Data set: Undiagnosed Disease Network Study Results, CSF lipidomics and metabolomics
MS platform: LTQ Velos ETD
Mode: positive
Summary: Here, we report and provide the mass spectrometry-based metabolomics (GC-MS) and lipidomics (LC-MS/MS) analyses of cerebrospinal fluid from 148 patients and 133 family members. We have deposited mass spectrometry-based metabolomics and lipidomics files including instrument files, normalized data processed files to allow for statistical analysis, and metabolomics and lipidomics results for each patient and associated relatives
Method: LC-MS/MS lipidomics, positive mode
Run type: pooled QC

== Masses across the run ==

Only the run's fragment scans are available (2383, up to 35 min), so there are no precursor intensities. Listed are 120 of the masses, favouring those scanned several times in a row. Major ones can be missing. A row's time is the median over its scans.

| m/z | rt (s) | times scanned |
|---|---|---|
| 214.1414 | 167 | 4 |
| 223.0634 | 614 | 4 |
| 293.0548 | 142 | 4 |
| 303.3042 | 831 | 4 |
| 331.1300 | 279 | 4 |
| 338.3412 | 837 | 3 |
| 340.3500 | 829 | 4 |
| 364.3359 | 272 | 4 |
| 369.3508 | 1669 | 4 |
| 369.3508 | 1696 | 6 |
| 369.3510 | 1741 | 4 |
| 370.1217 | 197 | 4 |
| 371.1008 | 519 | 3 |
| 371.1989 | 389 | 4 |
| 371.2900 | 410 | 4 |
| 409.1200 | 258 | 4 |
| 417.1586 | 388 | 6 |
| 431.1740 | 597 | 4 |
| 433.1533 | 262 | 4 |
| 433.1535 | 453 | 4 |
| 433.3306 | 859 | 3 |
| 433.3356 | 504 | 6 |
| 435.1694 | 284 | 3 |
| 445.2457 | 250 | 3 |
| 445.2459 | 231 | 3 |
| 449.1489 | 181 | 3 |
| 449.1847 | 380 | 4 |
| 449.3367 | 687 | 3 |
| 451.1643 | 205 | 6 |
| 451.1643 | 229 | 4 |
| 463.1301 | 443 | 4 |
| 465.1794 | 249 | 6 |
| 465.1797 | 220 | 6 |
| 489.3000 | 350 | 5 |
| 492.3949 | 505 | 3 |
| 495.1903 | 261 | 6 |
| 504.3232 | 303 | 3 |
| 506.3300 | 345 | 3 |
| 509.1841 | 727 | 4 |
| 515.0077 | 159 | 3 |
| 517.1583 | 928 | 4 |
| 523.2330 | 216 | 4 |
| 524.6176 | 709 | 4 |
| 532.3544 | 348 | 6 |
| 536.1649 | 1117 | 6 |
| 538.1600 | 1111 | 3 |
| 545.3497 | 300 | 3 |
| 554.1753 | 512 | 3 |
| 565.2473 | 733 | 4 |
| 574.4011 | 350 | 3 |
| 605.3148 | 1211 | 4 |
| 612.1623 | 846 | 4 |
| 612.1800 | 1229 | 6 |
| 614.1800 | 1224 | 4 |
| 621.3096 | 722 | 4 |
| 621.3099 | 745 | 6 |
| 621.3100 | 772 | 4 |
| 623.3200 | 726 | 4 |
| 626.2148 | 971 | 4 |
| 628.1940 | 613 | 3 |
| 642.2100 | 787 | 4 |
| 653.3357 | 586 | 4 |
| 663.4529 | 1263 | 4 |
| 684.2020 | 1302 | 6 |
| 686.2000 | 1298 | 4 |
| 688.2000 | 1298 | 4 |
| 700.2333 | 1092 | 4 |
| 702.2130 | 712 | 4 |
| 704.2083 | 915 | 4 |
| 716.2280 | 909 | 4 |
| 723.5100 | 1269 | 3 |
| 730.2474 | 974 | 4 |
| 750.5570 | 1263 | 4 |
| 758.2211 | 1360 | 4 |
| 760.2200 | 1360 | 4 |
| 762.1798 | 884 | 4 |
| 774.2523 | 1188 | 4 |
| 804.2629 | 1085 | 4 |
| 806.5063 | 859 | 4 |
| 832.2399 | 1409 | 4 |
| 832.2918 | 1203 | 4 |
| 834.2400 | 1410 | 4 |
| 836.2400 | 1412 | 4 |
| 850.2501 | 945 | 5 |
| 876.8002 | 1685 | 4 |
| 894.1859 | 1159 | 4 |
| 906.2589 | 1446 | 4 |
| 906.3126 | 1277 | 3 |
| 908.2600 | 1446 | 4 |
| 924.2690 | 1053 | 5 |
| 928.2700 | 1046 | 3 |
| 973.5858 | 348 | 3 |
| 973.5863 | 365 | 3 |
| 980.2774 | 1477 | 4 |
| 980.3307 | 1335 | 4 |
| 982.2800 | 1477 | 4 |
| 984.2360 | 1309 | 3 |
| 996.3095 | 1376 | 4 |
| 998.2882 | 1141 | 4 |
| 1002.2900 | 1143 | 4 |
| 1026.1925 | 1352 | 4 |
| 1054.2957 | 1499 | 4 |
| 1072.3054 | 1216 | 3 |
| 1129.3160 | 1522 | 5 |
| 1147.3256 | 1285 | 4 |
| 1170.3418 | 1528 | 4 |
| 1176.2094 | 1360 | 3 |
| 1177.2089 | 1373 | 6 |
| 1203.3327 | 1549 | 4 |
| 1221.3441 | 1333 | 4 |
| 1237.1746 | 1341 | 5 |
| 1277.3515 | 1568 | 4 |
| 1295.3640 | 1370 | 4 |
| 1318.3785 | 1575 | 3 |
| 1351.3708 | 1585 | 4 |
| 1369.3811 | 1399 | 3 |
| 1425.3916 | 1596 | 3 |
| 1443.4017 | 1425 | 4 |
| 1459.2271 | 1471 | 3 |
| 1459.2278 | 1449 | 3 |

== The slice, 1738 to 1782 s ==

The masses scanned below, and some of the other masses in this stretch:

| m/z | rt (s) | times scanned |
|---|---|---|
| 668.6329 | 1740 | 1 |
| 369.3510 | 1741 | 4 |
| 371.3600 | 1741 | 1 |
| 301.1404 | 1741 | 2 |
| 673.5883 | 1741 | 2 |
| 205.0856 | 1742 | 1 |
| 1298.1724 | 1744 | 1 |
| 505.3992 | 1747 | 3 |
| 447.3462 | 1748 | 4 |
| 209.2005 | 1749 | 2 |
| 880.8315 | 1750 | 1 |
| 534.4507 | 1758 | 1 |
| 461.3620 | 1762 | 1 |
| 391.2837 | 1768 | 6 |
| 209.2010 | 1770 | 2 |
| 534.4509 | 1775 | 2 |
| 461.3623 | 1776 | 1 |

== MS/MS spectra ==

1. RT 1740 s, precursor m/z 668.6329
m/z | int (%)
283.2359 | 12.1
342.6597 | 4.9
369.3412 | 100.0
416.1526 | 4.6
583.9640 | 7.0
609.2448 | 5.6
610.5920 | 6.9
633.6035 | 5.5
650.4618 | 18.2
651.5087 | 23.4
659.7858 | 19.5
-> Tentative composition C45H82NO2+.
Peak assignments: m/z 610.5920 C42H76NO+ loss of C3H6O

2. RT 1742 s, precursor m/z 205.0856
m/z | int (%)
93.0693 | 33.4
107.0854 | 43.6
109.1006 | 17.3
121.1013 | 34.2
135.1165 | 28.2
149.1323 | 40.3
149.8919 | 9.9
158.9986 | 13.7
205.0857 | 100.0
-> Composition C12H13O3+; not identified further.
Peak assignments: m/z 93.0693 C7H9+ | m/z 107.0854 C8H11+ loss of C4H2O3 | m/z 121.1013 C9H13+ loss of C3O3 | m/z 205.0857 precursor

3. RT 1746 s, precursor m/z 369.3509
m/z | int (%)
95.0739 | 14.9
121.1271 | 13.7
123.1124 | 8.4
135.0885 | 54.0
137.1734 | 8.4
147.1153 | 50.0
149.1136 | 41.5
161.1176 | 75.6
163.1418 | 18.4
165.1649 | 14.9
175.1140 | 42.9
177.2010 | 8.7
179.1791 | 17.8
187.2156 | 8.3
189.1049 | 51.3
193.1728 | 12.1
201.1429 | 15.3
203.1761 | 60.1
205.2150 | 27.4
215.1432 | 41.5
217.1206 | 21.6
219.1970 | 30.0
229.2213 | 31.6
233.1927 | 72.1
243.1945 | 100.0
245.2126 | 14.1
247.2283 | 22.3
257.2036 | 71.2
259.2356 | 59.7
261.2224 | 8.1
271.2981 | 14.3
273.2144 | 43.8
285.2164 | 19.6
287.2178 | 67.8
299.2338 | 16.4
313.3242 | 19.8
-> Tentative composition C27H45+. This scan alone may not settle the call. Much of the strong signal is not assigned to this ion.

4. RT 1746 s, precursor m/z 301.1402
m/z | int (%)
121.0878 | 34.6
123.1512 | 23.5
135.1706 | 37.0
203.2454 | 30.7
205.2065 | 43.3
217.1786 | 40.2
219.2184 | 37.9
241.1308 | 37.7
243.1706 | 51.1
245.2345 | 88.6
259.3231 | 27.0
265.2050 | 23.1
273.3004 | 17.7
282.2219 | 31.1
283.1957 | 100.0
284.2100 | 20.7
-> Composition C16H22NaO4+; not identified further. Another ion of the same compound would help confirm this.

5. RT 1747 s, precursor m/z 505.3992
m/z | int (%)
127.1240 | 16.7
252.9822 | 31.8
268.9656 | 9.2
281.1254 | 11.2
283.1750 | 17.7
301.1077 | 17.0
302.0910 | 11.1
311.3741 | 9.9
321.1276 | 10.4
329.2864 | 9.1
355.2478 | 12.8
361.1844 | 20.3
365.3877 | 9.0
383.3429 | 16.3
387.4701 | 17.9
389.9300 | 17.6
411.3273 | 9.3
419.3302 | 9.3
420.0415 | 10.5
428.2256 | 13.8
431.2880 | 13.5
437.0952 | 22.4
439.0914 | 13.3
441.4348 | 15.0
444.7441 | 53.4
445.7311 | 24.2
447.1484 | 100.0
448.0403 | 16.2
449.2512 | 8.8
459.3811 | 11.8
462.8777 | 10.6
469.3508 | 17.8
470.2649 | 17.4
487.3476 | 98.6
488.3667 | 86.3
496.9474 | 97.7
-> Tentative composition C30H53N2O4+. This scan alone may not settle the call.

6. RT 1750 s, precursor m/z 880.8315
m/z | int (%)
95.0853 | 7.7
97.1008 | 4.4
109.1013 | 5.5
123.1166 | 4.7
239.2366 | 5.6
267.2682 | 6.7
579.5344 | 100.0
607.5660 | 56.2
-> triacylglycerol; TG 52:0; C55H106O6; [M+NH4]+. Sum composition; the individual chains are not resolved.
Peak assignments: m/z 95.0853 C7H11+ | m/z 97.1008 C7H13+ | m/z 109.1013 C8H13+ | m/z 123.1166 C9H15+ | m/z 239.2366 C16H31O+ | m/z 267.2682 C18H35O+ | m/z 579.5344 C37H71O4+ | m/z 607.5660 C39H75O4+

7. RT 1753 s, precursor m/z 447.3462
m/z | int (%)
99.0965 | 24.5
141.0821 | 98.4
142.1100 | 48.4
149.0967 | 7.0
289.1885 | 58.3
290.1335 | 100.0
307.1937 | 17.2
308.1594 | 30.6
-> Tentative composition C28H47O4+. This scan alone may not settle the call. Much of the strong signal is not assigned to this ion.

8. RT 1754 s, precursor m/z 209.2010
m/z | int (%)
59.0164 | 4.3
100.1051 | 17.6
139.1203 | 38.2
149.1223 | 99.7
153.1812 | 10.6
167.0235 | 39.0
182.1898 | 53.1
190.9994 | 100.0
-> Composition C13H25N2+; not identified further. This scan alone may not settle the call. Much of the strong signal is not assigned to this ion.

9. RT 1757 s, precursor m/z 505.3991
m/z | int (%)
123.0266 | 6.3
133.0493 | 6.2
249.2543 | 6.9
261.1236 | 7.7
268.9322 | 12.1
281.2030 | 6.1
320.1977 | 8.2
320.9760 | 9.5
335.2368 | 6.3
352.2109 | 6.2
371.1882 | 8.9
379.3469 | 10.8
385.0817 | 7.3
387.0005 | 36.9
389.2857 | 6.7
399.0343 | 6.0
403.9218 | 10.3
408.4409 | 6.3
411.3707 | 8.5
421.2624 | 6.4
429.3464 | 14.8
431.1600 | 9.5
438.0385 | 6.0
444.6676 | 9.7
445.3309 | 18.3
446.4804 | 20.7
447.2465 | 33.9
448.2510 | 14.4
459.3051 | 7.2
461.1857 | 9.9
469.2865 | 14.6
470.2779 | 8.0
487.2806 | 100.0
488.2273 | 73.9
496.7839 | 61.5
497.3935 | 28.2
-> Tentative composition C30H53N2O4+. This scan alone may not settle the call. Much of the strong signal is not assigned to this ion.

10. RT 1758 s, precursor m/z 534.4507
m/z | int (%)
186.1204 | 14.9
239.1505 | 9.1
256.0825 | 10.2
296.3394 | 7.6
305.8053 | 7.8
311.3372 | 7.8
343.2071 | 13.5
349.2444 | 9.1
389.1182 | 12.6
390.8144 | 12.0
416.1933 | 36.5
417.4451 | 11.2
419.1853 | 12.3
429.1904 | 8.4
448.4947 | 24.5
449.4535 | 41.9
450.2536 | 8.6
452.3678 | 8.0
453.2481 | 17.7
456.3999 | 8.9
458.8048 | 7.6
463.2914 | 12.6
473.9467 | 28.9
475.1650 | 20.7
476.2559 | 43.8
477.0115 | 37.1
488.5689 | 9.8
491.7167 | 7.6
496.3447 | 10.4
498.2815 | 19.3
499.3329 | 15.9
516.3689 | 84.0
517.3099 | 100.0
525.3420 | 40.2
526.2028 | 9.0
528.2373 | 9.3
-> Tentative composition C33H60NO4+. This scan alone may not settle the call.

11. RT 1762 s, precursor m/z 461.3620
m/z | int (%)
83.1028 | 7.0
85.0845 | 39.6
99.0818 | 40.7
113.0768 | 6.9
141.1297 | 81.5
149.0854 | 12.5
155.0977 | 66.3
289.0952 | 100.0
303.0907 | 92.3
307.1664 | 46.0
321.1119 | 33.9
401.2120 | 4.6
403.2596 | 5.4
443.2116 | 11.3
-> Tentative composition C29H49O4+. Another ion of the same compound would help confirm this. Much of the strong signal is not assigned to this ion.

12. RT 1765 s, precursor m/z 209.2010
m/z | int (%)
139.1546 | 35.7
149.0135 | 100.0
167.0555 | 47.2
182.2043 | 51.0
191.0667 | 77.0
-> Reads as siloxane background ion. This scan alone may not settle the call.

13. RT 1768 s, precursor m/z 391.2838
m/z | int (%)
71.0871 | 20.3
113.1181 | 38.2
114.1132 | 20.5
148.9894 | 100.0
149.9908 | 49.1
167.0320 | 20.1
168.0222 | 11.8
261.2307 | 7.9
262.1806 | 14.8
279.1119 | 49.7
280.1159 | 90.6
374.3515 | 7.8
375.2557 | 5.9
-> Tentative composition C24H39O4+. Much of the strong signal is not assigned to this ion.

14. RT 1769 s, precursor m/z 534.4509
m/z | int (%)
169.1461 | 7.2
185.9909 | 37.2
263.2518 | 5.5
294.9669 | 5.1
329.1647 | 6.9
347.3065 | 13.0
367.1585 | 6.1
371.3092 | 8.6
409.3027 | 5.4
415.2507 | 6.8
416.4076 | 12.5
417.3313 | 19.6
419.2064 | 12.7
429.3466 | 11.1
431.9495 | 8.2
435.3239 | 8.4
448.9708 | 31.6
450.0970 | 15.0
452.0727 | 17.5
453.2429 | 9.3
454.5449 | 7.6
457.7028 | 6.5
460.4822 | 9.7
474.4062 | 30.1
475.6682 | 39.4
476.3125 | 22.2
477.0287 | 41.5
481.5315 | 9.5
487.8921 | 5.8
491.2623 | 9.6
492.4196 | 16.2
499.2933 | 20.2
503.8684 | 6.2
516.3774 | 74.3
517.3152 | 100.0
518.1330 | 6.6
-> Tentative composition C33H60NO4+. This scan alone may not settle the call.

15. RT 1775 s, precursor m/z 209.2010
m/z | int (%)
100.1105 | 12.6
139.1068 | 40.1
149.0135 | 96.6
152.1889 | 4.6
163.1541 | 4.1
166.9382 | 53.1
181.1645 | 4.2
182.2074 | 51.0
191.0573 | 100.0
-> Composition C13H25N2+; not identified further. This scan alone may not settle the call. Much of the strong signal is not assigned to this ion.

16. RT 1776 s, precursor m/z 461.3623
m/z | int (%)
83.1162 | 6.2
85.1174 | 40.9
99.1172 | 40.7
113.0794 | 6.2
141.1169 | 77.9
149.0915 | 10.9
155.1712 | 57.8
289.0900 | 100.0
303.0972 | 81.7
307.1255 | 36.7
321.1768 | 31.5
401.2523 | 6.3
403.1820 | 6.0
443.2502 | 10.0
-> Tentative composition C29H49O4+. Another ion of the same compound would help confirm this. Much of the strong signal is not assigned to this ion.

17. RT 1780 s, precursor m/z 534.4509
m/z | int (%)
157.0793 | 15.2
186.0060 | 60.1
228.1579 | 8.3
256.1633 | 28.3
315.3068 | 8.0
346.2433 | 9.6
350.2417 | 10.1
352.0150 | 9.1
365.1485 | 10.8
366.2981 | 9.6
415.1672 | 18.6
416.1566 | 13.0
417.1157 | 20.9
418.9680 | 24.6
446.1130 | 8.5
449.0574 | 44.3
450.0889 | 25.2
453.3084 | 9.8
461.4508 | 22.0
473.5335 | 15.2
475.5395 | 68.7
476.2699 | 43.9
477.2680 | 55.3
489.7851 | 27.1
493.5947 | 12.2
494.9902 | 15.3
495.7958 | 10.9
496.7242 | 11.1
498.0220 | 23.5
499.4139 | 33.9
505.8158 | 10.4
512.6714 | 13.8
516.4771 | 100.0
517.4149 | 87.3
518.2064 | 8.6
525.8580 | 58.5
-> Tentative composition C33H60NO4+. This scan alone may not settle the call.

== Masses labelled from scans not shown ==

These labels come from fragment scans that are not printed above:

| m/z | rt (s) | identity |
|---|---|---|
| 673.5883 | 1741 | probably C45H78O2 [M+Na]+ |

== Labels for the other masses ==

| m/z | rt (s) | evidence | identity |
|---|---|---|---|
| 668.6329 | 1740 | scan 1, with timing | probably [M+NH4]+ of the molecule that gives 673.5883 (C45H78O2) |
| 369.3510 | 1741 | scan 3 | tentatively C27H45+ (the spectrum may be mixed) |
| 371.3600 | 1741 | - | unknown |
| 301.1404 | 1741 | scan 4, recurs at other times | probably C16H22NaO4+ (perhaps background, or a peak's tail) |
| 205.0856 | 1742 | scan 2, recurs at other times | C12H13O3+ (perhaps background, or a peak's tail) |
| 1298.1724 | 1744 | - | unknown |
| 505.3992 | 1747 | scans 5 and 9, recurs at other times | tentatively C30H53N2O4+ (perhaps background, or a peak's tail) |
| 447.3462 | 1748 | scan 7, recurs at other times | tentatively C28H47O4+ (the spectrum may be mixed) (perhaps background, or a peak's tail) |
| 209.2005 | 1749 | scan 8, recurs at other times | probably C13H25N2+ (the spectrum may be mixed) (perhaps background, or a peak's tail) |
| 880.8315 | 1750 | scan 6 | TG 52:0, C55H106O6 [M+NH4]+ |
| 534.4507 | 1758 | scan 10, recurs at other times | tentatively C33H60NO4+ (perhaps background, or a peak's tail) |
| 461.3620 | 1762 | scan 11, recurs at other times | tentatively C29H49O4+ (the spectrum may be mixed) (perhaps background, or a peak's tail) |
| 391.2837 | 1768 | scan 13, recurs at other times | tentatively C24H39O4+ (the spectrum may be mixed) (perhaps background, or a peak's tail) |
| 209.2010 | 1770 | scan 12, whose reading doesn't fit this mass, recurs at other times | unknown (perhaps background, or a peak's tail) |
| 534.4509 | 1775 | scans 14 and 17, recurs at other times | tentatively C33H60NO4+ (perhaps background, or a peak's tail) |
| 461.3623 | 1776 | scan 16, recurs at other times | tentatively C29H49O4+ (the spectrum may be mixed) (perhaps background, or a peak's tail) |

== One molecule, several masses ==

- At 1741 s, 2 masses probably come from one molecule, C45H78O2: 673.5883 [M+Na]+ and 668.6329 [M+NH4]+.